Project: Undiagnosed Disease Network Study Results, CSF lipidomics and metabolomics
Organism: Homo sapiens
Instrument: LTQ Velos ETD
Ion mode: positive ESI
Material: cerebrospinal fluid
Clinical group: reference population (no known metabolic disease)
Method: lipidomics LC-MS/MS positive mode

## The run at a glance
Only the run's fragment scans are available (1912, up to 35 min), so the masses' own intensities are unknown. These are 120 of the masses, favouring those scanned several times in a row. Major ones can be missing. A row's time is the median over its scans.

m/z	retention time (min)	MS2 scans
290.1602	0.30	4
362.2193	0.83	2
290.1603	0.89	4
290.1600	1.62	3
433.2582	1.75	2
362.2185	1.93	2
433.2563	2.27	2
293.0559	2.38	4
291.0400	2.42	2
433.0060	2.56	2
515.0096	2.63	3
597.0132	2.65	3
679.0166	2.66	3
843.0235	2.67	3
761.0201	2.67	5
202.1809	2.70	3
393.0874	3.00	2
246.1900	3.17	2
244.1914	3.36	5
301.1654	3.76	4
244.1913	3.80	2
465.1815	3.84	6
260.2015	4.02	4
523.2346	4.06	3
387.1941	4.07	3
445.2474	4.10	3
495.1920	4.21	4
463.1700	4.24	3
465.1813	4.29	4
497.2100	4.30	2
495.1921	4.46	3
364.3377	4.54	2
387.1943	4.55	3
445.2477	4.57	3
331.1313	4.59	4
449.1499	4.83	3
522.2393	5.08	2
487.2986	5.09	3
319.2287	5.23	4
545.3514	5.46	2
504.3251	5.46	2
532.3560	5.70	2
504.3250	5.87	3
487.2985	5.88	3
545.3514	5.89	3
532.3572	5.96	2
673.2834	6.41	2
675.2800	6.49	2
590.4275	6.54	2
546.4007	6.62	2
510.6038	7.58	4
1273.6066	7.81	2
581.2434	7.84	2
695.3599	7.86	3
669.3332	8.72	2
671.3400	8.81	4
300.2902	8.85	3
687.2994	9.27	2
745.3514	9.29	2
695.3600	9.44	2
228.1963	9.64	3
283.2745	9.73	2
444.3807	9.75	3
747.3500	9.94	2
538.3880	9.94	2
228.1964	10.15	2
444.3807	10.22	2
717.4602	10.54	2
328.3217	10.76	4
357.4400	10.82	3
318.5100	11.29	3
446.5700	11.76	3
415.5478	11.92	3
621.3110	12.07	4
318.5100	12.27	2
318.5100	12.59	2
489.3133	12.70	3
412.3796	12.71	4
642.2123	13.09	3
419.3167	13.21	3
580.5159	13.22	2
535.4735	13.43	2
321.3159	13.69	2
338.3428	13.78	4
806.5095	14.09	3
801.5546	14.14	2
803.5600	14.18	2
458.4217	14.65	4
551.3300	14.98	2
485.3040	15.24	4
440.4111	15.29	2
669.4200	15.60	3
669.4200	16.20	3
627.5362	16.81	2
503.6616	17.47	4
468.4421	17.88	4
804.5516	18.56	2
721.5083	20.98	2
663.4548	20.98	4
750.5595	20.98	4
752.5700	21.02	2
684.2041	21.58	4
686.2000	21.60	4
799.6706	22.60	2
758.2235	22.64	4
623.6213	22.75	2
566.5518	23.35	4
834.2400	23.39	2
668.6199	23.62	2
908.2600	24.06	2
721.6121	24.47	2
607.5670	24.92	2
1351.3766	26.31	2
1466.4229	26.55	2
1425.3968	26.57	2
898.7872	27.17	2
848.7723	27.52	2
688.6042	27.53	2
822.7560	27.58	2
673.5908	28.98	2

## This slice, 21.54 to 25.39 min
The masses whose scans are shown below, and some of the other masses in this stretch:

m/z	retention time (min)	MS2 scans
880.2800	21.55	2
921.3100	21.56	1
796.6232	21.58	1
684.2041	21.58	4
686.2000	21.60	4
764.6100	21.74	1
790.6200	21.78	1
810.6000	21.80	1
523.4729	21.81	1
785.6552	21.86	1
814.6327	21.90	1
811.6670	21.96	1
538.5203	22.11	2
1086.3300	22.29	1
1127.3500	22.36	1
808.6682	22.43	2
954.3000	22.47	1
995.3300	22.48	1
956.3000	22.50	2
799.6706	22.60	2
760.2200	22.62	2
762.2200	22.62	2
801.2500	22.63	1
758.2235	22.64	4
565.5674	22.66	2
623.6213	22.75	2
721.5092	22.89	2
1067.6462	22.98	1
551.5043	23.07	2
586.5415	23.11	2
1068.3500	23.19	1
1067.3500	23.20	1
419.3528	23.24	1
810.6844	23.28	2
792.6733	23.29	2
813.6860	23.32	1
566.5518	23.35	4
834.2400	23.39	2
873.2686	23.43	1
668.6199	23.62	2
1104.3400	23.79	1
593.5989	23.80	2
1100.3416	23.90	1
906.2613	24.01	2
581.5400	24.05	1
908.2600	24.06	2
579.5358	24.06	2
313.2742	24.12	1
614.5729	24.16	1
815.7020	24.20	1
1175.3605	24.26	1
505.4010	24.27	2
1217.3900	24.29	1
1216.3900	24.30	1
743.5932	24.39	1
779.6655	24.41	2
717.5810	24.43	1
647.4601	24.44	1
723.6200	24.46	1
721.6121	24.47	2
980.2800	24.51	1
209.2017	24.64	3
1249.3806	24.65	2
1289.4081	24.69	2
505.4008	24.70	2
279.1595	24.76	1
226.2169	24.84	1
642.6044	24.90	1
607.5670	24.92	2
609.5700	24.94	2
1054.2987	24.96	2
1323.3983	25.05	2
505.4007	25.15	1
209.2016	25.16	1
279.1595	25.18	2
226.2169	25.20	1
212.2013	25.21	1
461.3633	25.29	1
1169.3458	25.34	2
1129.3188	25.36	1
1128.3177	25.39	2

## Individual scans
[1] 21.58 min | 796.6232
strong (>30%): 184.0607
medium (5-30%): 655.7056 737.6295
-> Best ion formula, uncertain: C46H87NO7P+.
Peak formulas, by exact mass: 184.0607 C8H10NO4+

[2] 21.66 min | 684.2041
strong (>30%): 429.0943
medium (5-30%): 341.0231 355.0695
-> Reads as siloxane background ion. This scan alone may not settle the call.

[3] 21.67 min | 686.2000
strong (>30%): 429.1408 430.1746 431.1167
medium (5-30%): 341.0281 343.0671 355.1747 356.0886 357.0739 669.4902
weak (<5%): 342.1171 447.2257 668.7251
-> Reads as siloxane background ion. This scan alone may not settle the call.

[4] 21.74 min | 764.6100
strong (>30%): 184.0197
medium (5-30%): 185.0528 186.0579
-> Best ion formula, uncertain: C42H85NO8P+. The selected precursor is its M+2 isotope peak.

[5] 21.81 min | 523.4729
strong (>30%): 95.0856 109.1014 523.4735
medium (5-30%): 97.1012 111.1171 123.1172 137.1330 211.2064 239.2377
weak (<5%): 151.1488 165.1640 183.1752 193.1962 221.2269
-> Composition C33H63O4+; not identified further.
Peak formulas, by exact mass: 523.4735 C33H63O4+ precursor; 239.2377 C16H31O+; 221.2269 C16H29+; 211.2064 C14H27O+; 193.1962 C14H25+; 183.1752 C12H23O+; 165.1640 C12H21+; 151.1488 C11H19+; 137.1330 C10H17+; 123.1172 C9H15+; 111.1171 C8H15+; 109.1014 C8H13+; 97.1012 C7H13+; 95.0856 C7H11+

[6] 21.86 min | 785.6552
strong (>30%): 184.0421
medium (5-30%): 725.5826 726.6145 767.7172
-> Best ion formula, uncertain: C45H90N2O6P+. This scan alone may not settle the call.

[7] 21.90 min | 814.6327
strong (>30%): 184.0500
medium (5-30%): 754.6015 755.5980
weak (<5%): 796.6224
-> Best ion formula, uncertain: C46H89NO8P+. This scan alone may not settle the call.
Peak formulas, by exact mass: 755.5980 C44H84O7P+

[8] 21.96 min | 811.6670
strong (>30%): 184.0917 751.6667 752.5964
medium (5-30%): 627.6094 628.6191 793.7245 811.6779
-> Best ion formula, uncertain: C47H92N2O6P+. This scan alone may not settle the call.

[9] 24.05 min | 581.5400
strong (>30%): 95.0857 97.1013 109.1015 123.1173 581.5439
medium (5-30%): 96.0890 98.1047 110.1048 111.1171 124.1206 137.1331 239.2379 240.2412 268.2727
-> Small ions: 137.1331 C10H17+, 123.1173 C9H15+, 111.1171 C8H15+, 109.1015 C8H13+, 97.1013 C7H13+, 95.0857 C7H11+. No formula scored well. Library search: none.

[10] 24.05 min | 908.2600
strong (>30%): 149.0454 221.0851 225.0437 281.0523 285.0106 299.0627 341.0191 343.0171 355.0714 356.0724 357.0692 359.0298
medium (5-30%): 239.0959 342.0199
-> Small ions: 149.0454 C5H9O5+. No formula scored well. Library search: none.

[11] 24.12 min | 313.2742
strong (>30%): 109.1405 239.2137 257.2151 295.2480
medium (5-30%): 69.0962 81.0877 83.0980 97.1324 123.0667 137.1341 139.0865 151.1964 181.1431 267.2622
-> Best ion formula, uncertain: C19H37O3+. This scan alone may not settle the call.

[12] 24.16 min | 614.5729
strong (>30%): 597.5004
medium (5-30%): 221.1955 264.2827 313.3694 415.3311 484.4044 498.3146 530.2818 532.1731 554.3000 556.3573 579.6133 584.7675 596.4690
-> Best ion formula, uncertain: C37H76NO5+. This scan alone may not settle the call.

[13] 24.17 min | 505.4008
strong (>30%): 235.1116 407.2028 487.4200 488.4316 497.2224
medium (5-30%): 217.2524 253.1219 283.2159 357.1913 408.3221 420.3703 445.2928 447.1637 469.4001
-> Best ion formula, uncertain: C30H53N2O4+. This scan alone may not settle the call.

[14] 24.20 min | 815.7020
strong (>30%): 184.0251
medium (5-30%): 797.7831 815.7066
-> Best ion formula, uncertain: C47H96N2O6P+.

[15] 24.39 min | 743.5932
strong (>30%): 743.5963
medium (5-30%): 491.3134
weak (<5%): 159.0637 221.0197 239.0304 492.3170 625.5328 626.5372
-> Formula candidates: C41H85NaO7P+ 0.18; C45H79N2O6+ 0.08. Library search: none.

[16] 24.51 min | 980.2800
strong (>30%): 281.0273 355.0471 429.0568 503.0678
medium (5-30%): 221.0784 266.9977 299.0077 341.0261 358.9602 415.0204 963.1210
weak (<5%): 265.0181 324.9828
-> Reads as siloxane background ion. This scan alone may not settle the call.

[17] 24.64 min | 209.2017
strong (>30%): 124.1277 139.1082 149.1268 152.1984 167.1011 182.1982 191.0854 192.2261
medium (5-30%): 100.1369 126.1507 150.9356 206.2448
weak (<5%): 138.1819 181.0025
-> Composition C13H25N2+; not identified further. This scan alone may not settle the call.

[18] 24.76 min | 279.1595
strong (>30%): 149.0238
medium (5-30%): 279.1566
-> Likely formula C16H22O4 ([M+H]+, ion C16H23O4+). Likely class: Benzene and substituted derivatives.
Chance of each structure for C16H22O4 [M+H]+: Dibutyl phthalate, CCCCOC(=O)c1ccccc1C(=O)OCCCC (35%); Diisobutyl phthalate, CC(C)COC(=O)c1ccccc1C(=O)OCC(C)C (8%); Octyl hydrogen phthalate, CCCCCCCCOC(=O)c1ccccc1C(=O)O (6%); none of these (51%)
Peak formulas, by exact mass: 149.0238 C8H5O3+

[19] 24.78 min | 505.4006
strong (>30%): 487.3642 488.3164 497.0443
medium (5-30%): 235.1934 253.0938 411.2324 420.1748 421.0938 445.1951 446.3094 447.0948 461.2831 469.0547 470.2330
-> Best ion formula, uncertain: C30H53N2O4+. This scan alone may not settle the call.

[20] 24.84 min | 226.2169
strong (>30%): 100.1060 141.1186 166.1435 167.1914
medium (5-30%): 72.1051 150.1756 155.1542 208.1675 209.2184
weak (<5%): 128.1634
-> Best ion formula, uncertain: C14H28NO+. This scan alone may not settle the call.

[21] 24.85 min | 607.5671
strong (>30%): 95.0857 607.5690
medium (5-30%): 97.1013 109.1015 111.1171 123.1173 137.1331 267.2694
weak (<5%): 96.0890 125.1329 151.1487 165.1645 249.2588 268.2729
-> Composition C39H75O4+; not identified further. Likely class: Glycerolipids.
Peak formulas, by exact mass: 607.5690 C39H75O4+ precursor; 267.2694 C18H35O+; 249.2588 C18H33+; 165.1645 C12H21+; 151.1487 C11H19+; 137.1331 C10H17+; 125.1329 C9H17+; 123.1173 C9H15+; 111.1171 C8H15+; 109.1015 C8H13+; 97.1013 C7H13+; 95.0857 C7H11+

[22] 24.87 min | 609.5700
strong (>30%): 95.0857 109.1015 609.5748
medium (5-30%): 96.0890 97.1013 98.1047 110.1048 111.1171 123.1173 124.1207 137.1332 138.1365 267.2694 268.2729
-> Small ions: 137.1332 C10H17+, 123.1173 C9H15+, 111.1171 C8H15+, 109.1015 C8H13+, 97.1013 C7H13+, 95.0857 C7H11+. No formula scored well. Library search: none.

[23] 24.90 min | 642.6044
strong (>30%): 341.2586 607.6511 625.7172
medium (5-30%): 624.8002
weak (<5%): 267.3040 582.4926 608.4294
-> Best ion formula, uncertain: C39H80NO5+.

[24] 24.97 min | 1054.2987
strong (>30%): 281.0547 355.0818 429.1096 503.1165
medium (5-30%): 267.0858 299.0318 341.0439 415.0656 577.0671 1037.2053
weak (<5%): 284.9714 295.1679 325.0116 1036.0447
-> Reads as siloxane background ion. This scan alone may not settle the call.

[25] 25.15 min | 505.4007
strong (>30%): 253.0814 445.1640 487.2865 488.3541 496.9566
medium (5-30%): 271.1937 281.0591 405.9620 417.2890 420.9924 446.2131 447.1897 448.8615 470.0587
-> Best ion formula, uncertain: C30H53N2O4+. This scan alone may not settle the call.

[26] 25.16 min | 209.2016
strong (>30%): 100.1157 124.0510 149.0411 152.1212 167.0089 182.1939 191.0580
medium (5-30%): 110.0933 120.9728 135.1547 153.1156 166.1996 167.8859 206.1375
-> Composition C13H25N2+; not identified further. This scan alone may not settle the call.

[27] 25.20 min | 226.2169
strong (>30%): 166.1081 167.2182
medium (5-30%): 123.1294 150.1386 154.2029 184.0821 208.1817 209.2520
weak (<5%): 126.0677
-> Best ion formula, uncertain: C14H28NO+. This scan alone may not settle the call.

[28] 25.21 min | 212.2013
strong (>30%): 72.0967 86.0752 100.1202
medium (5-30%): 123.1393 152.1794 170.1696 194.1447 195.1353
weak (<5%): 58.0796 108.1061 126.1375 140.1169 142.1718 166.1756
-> Best ion formula, uncertain: C13H26NO+. This scan alone may not settle the call. Some main peaks are unassigned, so the spectrum may be mixed.

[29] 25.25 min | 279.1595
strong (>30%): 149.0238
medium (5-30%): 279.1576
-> [M+H]+ of C16H22O4; a weak lead is Dibutyl phthalate, CCCCOC(=O)c1ccccc1C(=O)OCCCC or something close to it. Likely class: Benzene and substituted derivatives.
Peak formulas, by exact mass: 279.1576 C16H23O4+ precursor; 149.0238 C8H5O3+

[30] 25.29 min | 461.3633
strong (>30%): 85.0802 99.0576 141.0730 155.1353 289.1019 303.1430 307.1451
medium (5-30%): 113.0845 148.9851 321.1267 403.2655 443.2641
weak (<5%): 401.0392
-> Composition C29H49O4+; not identified further. This scan alone may not settle the call. Some main peaks are unassigned, so the spectrum may be mixed.

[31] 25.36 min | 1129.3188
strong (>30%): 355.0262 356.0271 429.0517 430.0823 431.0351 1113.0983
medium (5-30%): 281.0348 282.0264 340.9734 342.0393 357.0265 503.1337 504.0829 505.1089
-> Reads as siloxane background ion. This scan alone may not settle the call.

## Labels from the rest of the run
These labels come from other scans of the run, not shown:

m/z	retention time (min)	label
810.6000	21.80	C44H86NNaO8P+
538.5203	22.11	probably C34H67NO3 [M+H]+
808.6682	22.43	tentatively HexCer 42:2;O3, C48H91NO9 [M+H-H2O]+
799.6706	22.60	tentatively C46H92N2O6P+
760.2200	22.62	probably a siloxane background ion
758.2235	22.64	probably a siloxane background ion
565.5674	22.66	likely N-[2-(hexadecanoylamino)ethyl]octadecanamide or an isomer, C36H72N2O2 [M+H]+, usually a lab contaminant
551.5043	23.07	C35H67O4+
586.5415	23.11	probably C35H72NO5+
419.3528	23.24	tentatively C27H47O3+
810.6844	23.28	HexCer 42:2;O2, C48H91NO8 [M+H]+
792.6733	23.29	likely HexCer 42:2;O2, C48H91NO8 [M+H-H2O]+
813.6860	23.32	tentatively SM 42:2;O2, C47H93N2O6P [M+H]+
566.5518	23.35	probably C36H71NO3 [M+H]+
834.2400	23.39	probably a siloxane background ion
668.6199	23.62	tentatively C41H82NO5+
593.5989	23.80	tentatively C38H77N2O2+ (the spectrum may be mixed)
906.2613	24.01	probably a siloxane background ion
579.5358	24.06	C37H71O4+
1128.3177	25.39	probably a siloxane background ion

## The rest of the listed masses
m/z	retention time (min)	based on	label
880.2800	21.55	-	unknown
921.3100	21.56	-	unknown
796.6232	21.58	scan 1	tentatively C46H87NO7P+
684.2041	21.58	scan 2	probably a siloxane background ion
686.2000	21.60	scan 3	probably a siloxane background ion
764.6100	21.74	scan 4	perhaps an isotope peak of C42H85NO8P+
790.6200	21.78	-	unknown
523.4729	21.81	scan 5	C33H63O4+
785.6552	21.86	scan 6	tentatively C45H90N2O6P+
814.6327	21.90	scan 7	tentatively C46H89NO8P+
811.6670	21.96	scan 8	tentatively C47H92N2O6P+
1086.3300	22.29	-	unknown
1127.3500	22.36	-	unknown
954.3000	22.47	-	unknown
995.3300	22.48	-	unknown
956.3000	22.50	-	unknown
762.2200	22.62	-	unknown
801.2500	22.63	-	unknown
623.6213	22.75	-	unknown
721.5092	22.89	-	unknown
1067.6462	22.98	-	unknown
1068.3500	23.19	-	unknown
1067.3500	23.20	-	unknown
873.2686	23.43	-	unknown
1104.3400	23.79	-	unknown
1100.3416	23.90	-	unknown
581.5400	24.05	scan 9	unknown
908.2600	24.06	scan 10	unknown
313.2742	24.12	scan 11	tentatively C19H37O3+
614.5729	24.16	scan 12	tentatively C37H76NO5+
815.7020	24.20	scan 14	tentatively C47H96N2O6P+
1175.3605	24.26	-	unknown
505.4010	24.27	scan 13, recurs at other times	tentatively C30H53N2O4+ (perhaps background, or a peak's tail)
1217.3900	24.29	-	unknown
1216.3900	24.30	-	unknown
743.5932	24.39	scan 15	unknown
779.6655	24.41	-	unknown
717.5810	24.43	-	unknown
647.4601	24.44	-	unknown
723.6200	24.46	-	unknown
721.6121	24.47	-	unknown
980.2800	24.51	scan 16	probably a siloxane background ion
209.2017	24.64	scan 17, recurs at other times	probably C13H25N2+ (perhaps background, or a peak's tail)
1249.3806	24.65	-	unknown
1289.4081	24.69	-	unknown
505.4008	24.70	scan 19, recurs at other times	tentatively C30H53N2O4+ (perhaps background, or a peak's tail)
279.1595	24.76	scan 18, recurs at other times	probably C16H22O4 [M+H]+ (perhaps background, or a peak's tail)
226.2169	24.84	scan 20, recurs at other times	tentatively C14H28NO+ (perhaps background, or a peak's tail)
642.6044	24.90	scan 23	tentatively C39H80NO5+
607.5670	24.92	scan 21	C39H75O4+
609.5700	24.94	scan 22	unknown
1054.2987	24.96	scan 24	probably a siloxane background ion
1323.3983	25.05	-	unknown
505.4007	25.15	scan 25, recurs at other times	tentatively C30H53N2O4+ (perhaps background, or a peak's tail)
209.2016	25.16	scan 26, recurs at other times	probably C13H25N2+ (perhaps background, or a peak's tail)
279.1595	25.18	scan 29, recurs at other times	tentatively Dibutyl phthalate or an isomer, C16H22O4 [M+H]+, usually a lab contaminant (perhaps background, or a peak's tail)
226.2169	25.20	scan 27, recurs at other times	tentatively C14H28NO+ (perhaps background, or a peak's tail)
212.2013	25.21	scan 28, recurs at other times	tentatively C13H26NO+ (the spectrum may be mixed) (perhaps background, or a peak's tail)
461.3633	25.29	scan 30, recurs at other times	probably C29H49O4+ (the spectrum may be mixed) (perhaps background, or a peak's tail)
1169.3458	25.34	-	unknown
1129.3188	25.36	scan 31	probably a siloxane background ion